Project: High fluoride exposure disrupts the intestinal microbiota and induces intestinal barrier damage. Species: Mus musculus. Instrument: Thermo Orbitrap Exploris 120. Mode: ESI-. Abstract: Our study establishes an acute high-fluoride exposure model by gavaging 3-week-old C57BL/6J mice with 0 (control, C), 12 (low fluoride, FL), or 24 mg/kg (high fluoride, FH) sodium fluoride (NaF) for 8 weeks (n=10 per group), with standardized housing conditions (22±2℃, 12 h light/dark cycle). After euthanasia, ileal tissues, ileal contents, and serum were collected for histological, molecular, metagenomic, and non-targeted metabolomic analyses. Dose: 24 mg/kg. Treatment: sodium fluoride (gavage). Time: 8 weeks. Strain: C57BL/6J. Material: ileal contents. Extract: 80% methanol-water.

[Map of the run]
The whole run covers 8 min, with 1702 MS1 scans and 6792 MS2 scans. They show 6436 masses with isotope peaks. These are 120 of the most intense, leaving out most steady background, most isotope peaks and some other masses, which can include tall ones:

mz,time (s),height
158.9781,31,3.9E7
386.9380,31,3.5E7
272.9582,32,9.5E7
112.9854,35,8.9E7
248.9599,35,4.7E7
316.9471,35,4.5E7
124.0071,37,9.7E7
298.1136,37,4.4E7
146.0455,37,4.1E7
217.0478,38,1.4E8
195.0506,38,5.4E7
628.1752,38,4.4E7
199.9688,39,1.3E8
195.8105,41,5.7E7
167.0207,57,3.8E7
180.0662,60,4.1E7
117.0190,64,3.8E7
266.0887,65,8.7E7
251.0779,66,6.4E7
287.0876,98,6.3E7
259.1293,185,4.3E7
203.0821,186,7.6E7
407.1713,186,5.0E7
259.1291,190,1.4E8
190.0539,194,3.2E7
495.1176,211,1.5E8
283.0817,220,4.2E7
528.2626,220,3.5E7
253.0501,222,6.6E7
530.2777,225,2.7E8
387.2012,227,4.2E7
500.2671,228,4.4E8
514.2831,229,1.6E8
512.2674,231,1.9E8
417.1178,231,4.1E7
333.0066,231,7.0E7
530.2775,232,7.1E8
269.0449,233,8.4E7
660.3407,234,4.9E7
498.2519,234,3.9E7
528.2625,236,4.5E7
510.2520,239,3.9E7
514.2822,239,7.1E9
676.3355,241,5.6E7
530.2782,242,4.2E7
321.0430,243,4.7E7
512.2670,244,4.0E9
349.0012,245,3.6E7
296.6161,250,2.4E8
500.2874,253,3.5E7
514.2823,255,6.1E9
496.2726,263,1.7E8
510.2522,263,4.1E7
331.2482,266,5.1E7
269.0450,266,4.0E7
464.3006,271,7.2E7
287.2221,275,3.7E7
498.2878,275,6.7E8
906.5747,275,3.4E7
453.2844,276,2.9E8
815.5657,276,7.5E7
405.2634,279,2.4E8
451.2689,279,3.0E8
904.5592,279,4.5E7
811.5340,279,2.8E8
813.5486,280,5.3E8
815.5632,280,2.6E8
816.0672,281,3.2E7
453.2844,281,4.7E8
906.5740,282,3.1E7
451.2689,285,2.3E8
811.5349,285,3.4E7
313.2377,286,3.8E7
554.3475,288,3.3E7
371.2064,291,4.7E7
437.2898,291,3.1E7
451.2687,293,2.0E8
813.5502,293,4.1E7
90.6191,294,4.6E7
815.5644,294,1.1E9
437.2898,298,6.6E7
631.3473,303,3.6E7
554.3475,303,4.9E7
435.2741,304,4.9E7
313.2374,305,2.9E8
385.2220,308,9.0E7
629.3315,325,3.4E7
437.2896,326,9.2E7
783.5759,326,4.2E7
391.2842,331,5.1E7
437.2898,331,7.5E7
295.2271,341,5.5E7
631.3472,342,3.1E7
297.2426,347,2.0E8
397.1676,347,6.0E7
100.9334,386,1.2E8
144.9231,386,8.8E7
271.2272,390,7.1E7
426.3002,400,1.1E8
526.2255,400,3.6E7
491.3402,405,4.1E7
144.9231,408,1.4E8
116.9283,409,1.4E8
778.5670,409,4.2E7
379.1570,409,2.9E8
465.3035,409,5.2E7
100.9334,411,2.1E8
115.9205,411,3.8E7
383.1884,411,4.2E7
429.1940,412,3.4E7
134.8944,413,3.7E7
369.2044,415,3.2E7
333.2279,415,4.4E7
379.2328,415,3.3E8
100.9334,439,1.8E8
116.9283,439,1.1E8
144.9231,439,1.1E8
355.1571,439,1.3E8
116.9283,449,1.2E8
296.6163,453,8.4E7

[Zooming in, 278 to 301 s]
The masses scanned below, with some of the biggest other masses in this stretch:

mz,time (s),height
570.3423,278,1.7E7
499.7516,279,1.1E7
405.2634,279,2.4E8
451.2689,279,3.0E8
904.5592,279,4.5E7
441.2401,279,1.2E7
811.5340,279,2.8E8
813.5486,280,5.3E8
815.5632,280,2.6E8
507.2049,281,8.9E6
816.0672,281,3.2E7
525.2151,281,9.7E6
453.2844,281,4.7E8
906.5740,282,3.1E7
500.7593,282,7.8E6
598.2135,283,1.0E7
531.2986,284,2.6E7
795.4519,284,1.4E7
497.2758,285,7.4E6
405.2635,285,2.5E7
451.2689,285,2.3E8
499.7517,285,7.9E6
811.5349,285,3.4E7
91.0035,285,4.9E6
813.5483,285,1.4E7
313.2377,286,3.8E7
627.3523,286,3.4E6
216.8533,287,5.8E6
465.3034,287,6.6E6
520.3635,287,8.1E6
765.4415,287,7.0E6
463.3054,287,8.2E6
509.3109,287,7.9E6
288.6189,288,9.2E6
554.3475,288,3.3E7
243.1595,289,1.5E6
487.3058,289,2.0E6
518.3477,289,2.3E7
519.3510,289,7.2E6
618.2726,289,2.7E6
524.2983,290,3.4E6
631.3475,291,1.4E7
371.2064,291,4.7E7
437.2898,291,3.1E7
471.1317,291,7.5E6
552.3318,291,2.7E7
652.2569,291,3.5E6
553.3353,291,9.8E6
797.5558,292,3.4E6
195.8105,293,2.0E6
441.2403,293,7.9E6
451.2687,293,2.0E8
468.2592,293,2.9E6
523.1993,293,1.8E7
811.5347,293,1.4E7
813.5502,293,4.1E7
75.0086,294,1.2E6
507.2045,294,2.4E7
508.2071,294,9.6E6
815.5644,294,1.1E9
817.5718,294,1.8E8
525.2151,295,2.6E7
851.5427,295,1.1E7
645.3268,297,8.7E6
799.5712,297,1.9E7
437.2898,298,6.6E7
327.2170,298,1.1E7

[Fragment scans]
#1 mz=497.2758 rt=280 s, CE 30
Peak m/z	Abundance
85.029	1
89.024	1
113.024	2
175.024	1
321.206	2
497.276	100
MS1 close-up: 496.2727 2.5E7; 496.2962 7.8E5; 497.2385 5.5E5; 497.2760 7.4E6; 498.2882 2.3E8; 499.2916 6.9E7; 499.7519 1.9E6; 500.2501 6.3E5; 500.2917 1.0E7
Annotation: Best ion formula, uncertain: C26H41O9-. Another ion of the same compound would help confirm this. Confidence 0.84.
Assigned peaks:
85.029: C4H5O2-
89.024: C3H5O3-
113.024: C5H5O3-
175.024: C6H7O6-
321.206: C19H29O4-
497.276: C26H41O9- (precursor)

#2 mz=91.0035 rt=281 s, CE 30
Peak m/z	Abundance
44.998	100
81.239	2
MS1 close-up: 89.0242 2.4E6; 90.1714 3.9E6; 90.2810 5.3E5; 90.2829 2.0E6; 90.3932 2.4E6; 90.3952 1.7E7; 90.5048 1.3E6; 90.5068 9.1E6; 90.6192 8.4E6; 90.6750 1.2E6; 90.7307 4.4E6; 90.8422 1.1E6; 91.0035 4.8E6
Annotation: Ion formula C2H3O4-; adduct and structure open. This scan alone may not settle the call. Confidence 0.91. The spectrum may be mixed.
Assigned peaks:
44.998: CHO2- loss of CH2O2

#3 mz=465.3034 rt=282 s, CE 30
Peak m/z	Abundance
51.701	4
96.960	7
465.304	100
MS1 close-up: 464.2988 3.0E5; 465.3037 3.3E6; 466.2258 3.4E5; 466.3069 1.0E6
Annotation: Likely cholesterol sulfate, CC(C)CCCC(C)C1CCC2C3CC=C4CC(OS(=O)(=O)O)CCC4(C)C3CCC12C or a close isomer (C27H46O4S, [M-H]-). Confidence 0.75. Class: Steroids and steroid derivatives. This scan alone may not settle the call.
Ranked candidates for C27H46O4S [M-H]-:
cholesterol sulfate, CC(C)CCCC(C)C1CCC2C3CC=C4CC(OS(=O)(=O)O)CCC4(C)C3CCC12C: 45%
CC(CCC(C)(C)C)C1CCC2C3CC=C4CC(OS(=O)(=O)O)CCC4(C)C3CCC12C: 10%
CC(C)CCCC(C)C1CC2C3CC=C4CC(OS(=O)(=O)O)CCC4(C)C3CCC2(C)C1: 3%
other: 42%
Assigned peaks:
96.960: HO4S-
465.304: C27H45O4S- (precursor)

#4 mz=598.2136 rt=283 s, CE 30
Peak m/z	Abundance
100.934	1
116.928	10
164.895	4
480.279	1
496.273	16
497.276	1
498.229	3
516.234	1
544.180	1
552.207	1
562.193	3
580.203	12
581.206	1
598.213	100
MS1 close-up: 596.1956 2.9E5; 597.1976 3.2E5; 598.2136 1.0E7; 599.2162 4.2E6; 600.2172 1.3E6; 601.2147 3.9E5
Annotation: Precursor loses H2O to 580.203, 2 H2O to 562.193. Formula: undetermined. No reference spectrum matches.

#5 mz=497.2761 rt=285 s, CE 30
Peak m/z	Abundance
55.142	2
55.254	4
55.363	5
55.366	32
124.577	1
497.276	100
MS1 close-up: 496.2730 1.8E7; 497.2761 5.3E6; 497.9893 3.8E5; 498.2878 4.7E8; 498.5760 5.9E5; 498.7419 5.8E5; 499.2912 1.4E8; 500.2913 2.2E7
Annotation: Best ion formula, uncertain: C26H41O9-. Another ion of the same compound would help confirm this.

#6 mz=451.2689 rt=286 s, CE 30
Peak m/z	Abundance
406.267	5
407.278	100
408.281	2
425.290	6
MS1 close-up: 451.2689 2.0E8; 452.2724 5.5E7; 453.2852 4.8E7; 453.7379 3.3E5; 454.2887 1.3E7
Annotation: Best ion formula, uncertain: C25H39O7-.

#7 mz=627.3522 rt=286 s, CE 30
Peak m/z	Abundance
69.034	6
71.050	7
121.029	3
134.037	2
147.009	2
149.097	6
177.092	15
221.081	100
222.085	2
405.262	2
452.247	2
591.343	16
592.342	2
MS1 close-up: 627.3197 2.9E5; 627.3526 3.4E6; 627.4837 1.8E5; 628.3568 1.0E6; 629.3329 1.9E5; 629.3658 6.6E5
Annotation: Formula: undetermined. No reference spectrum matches.

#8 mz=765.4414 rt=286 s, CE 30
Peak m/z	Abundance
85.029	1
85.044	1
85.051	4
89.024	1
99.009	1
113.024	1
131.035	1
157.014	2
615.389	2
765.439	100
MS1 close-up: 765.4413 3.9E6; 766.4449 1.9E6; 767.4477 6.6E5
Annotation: Ion formula C41H65O13-; adduct and structure open. Confidence 0.98.
Assigned peaks:
85.029: C4H5O2-
89.024: C3H5O3-
99.009: C4H3O3-
113.024: C5H5O3-
131.035: C5H7O4-
157.014: C6H5O5-
615.389: C36H55O8-
765.439: C41H65O13- (precursor)

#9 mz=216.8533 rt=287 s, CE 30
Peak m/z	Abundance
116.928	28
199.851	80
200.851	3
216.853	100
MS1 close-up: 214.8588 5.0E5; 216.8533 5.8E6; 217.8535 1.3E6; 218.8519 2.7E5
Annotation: Likely inorganic or metal-containing ion. Confidence 0.80.

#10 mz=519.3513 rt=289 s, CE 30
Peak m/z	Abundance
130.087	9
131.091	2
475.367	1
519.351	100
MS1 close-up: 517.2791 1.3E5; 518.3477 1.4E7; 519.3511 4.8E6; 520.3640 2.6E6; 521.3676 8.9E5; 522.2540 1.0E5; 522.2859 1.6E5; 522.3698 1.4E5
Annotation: C30H48NO6-; most likely C30H49NO6 as [M-H]-. No structure assigned. Confidence 0.78. Class: Steroids and steroid derivatives. What was isolated is the M+1 isotope of that ion.

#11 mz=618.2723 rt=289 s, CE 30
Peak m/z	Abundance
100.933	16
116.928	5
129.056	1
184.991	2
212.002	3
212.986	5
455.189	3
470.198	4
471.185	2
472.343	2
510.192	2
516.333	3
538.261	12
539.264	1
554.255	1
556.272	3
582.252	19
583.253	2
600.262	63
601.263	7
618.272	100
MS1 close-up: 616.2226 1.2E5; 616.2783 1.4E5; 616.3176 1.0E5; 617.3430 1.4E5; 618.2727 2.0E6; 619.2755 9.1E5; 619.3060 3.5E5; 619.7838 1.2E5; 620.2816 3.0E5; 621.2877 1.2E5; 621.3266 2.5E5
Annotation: Precursor loses H2O to 600.262, 2 H2O to 582.252. Tentative formulas, best first: C32H44NO9S-, score 0.72; C35H41ClN3O5-, score 0.19. Top candidate: [M-H]- of C32H45NO9S. Assuming C32H44NO9S-: fragment formulas: 600.262 C32H42NO8S-, 582.252 C32H40NO7S-, 556.272 C31H42NO6S-, 538.261 C31H40NO5S-, 455.189 C26H31O5S-, 212.986 C8H5O5S-, 212.002 C8H6NO4S-. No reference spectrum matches.

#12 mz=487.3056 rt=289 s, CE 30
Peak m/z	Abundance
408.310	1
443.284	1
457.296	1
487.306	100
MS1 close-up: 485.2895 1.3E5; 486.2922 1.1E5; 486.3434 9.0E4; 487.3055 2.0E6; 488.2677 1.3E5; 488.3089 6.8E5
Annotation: Best ion formula, uncertain: C29H43O6-.

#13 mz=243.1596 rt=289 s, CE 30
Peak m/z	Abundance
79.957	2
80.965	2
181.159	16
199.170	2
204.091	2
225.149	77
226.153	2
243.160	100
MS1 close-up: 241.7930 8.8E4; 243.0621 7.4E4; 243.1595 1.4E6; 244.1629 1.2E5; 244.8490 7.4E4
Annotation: Likely Brassylic acid, O=C(O)CCCCCCCCCCCC(=O)O or a close isomer (C13H24O4, [M-H]-). Confidence 0.86. Class: Fatty Acyls.
Assigned peaks:
181.159: C12H21O- loss of CH2O3
225.149: C13H21O3- loss of H2O
243.160: C13H23O4- (precursor)

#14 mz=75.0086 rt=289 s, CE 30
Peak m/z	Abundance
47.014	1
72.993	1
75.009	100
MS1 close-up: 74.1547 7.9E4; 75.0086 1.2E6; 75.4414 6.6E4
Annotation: Ion formula C2H3O3-; adduct and structure open. This scan alone may not settle the call.

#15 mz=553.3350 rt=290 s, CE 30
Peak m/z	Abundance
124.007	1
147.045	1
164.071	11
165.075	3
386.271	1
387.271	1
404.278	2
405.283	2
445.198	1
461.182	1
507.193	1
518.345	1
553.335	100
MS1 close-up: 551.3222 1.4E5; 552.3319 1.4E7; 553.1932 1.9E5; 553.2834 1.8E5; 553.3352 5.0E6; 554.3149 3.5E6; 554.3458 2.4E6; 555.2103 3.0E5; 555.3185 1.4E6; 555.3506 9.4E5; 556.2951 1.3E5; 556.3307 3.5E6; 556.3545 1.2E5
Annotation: C33H46NO6-; most likely C33H47NO6 as [M-H]-. No structure assigned. Confidence 0.92. Class: Steroids and steroid derivatives. What was isolated is the M+1 isotope of that ion.

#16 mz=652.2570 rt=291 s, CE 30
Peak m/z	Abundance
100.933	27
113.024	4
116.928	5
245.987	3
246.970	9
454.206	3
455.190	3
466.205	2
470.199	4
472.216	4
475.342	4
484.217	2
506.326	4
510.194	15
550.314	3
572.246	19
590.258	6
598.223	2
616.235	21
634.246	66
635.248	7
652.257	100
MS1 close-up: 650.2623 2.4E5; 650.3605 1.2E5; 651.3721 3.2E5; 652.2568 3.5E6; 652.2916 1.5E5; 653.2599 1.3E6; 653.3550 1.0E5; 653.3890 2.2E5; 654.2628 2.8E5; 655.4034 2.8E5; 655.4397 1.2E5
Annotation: Precursor loses H2O to 634.246, 2 H2O to 616.235. Formula: undetermined. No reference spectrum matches.

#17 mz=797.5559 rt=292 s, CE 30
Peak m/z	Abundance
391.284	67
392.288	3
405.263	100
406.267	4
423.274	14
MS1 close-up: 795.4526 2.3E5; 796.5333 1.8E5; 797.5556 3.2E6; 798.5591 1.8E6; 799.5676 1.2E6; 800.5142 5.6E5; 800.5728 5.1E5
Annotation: Best ion formula, uncertain: C48H77O9-. Confidence 0.54.
Assigned peaks:
391.284: C24H39O4-
405.263: C24H37O5-
423.274: C24H39O6-

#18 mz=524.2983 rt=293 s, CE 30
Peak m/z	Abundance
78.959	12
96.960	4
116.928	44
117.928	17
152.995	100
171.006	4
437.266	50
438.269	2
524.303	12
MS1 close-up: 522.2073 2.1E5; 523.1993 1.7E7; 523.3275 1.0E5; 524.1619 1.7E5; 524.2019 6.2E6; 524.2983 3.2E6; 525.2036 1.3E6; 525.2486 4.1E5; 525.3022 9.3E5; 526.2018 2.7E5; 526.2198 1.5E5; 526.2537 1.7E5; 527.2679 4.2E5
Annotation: Tentatively the lipid LPS 18:0 (C24H48NO9P, [M-H]-). Confidence 0.63. The spectrum may be mixed.
Assigned peaks:
78.959: O3P-
152.995: C3H6O5P-
171.006: C3H8O6P-
437.266: C21H42O7P- loss of C3H5NO2
524.303: C24H47NO9P- (precursor)

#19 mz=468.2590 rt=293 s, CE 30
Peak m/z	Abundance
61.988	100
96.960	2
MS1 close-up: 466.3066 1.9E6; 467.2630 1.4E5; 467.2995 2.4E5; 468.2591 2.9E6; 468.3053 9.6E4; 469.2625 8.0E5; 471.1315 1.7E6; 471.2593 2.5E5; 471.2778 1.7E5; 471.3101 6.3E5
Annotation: Tentative formulas, best first: C24H38NO8-, score 0.75. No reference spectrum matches.

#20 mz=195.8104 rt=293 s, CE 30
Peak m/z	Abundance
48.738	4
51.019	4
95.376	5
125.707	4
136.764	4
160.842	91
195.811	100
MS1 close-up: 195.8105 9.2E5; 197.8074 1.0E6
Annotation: Likely inorganic or metal-containing ion. This scan alone may not settle the call. Confidence 0.78.

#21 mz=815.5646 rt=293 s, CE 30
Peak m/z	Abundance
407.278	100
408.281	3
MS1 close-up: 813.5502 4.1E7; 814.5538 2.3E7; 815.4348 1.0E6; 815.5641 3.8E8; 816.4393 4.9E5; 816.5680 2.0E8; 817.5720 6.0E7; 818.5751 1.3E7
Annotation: Ion formula C48H79O10-; adduct and structure open.

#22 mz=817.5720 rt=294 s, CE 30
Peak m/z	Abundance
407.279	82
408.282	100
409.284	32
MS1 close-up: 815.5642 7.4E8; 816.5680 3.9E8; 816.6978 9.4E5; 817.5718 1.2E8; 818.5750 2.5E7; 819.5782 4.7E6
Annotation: Ion formula C48H79O10-; adduct and structure open. What was isolated is the M+2 isotope of that ion. Confidence 0.95.

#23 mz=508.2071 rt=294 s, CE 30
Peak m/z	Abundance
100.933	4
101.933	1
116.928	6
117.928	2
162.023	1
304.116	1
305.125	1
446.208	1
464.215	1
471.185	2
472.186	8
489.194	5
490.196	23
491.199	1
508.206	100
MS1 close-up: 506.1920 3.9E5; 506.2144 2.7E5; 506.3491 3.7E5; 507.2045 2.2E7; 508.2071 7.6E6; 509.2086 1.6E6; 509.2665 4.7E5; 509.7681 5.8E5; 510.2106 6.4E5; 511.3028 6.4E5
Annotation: Precursor loses H2O to 490.196, 2 H2O to 472.186. Formula: undetermined. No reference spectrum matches.

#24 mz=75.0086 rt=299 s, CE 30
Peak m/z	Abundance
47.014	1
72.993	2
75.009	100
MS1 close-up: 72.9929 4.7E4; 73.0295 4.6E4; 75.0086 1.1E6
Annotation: Ion formula C2H3O3-; adduct and structure open. This scan alone may not settle the call.

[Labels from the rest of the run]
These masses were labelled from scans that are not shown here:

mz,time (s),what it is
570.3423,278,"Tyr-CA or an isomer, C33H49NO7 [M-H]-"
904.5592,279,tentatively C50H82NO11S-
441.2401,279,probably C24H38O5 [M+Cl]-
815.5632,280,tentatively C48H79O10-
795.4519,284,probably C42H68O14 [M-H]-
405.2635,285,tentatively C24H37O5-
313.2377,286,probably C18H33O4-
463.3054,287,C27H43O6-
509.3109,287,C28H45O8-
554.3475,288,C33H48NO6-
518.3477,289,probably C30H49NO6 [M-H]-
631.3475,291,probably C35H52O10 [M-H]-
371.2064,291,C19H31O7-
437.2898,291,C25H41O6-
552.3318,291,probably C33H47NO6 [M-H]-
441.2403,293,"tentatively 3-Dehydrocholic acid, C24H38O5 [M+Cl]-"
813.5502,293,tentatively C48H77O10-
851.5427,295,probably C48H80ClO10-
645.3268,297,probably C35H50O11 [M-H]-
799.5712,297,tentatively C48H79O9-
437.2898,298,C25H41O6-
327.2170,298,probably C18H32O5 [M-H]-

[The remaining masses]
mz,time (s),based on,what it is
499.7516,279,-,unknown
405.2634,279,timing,probably [M-H]- of the molecule that gives 441.2401 (C24H38O5)
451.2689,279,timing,probably [M+HCOO]- of the molecule that gives 441.2401 (C24H38O5)
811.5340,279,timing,probably [2M-H]- of the molecule that gives 441.2401 (C24H38O5)
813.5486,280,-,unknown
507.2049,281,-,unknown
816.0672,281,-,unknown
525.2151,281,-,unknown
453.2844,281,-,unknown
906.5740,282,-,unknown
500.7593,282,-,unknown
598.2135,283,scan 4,unknown
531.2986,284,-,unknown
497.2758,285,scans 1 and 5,tentatively C26H41O9-
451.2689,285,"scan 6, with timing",probably [M+HCOO]- of the molecule that gives 405.2635 (tentatively C24H38O5)
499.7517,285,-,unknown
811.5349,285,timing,probably [2M-H]- of the molecule that gives 405.2635 (tentatively C24H38O5)
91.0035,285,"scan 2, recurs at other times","probably C2H3O4- (the spectrum may be mixed) (perhaps background, or a peak's tail)"
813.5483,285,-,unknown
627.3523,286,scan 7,unknown
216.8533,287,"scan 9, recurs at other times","probably an inorganic or metal-containing ion (perhaps background, or a peak's tail)"
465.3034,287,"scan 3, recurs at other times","likely cholesterol sulfate or an isomer, C27H46O4S [M-H]- (perhaps background, or a peak's tail)"
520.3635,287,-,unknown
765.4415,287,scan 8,C41H65O13-
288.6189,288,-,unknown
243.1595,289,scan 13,"likely Brassylic acid or an isomer, C13H24O4 [M-H]-, usually a lab contaminant"
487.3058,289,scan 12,tentatively C29H43O6-
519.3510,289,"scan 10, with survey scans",probably an isotope peak of 518.3477
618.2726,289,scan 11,unknown
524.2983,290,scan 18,"tentatively LPS 18:0, C24H48NO9P [M-H]- (the spectrum may be mixed)"
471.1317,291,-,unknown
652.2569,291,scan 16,unknown
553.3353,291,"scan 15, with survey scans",probably an isotope peak of 552.3318
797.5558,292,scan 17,tentatively C48H77O9-
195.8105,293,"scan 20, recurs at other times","probably an inorganic or metal-containing ion (perhaps background, or a peak's tail)"
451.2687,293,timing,probably [M+HCOO]- of the molecule that gives 441.2403 (tentatively 3-Dehydrocholic acid)
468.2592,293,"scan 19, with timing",probably [M+NO3]- of the molecule that gives 441.2403 (tentatively 3-Dehydrocholic acid)
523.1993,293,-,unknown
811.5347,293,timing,probably [2M-H]- of the molecule that gives 441.2403 (tentatively 3-Dehydrocholic acid)
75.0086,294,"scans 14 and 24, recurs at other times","probably C2H3O3- (perhaps background, or a peak's tail)"
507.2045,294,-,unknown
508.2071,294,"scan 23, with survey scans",probably an isotope peak of 507.2045
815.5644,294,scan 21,probably C48H79O10-
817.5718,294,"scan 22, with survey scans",probably an isotope peak of 815.5644
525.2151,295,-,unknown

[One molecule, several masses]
- At 279 s, 4 masses probably come from one molecule, C24H38O5: 441.2401 [M+Cl]-, 405.2634 [M-H]-, 451.2689 [M+HCOO]- and 811.5340 [2M-H]-.
- At 285 s, 3 masses probably come from one molecule, C24H38O5: 405.2635 [M-H]-, 451.2689 [M+HCOO]- and 811.5349 [2M-H]-.
- At 293 s, 4 masses probably come from one molecule, tentatively 3-Dehydrocholic acid (C24H38O5): 441.2403 [M+Cl]-, 451.2687 [M+HCOO]-, 468.2592 [M+NO3]- and 811.5347 [2M-H]-.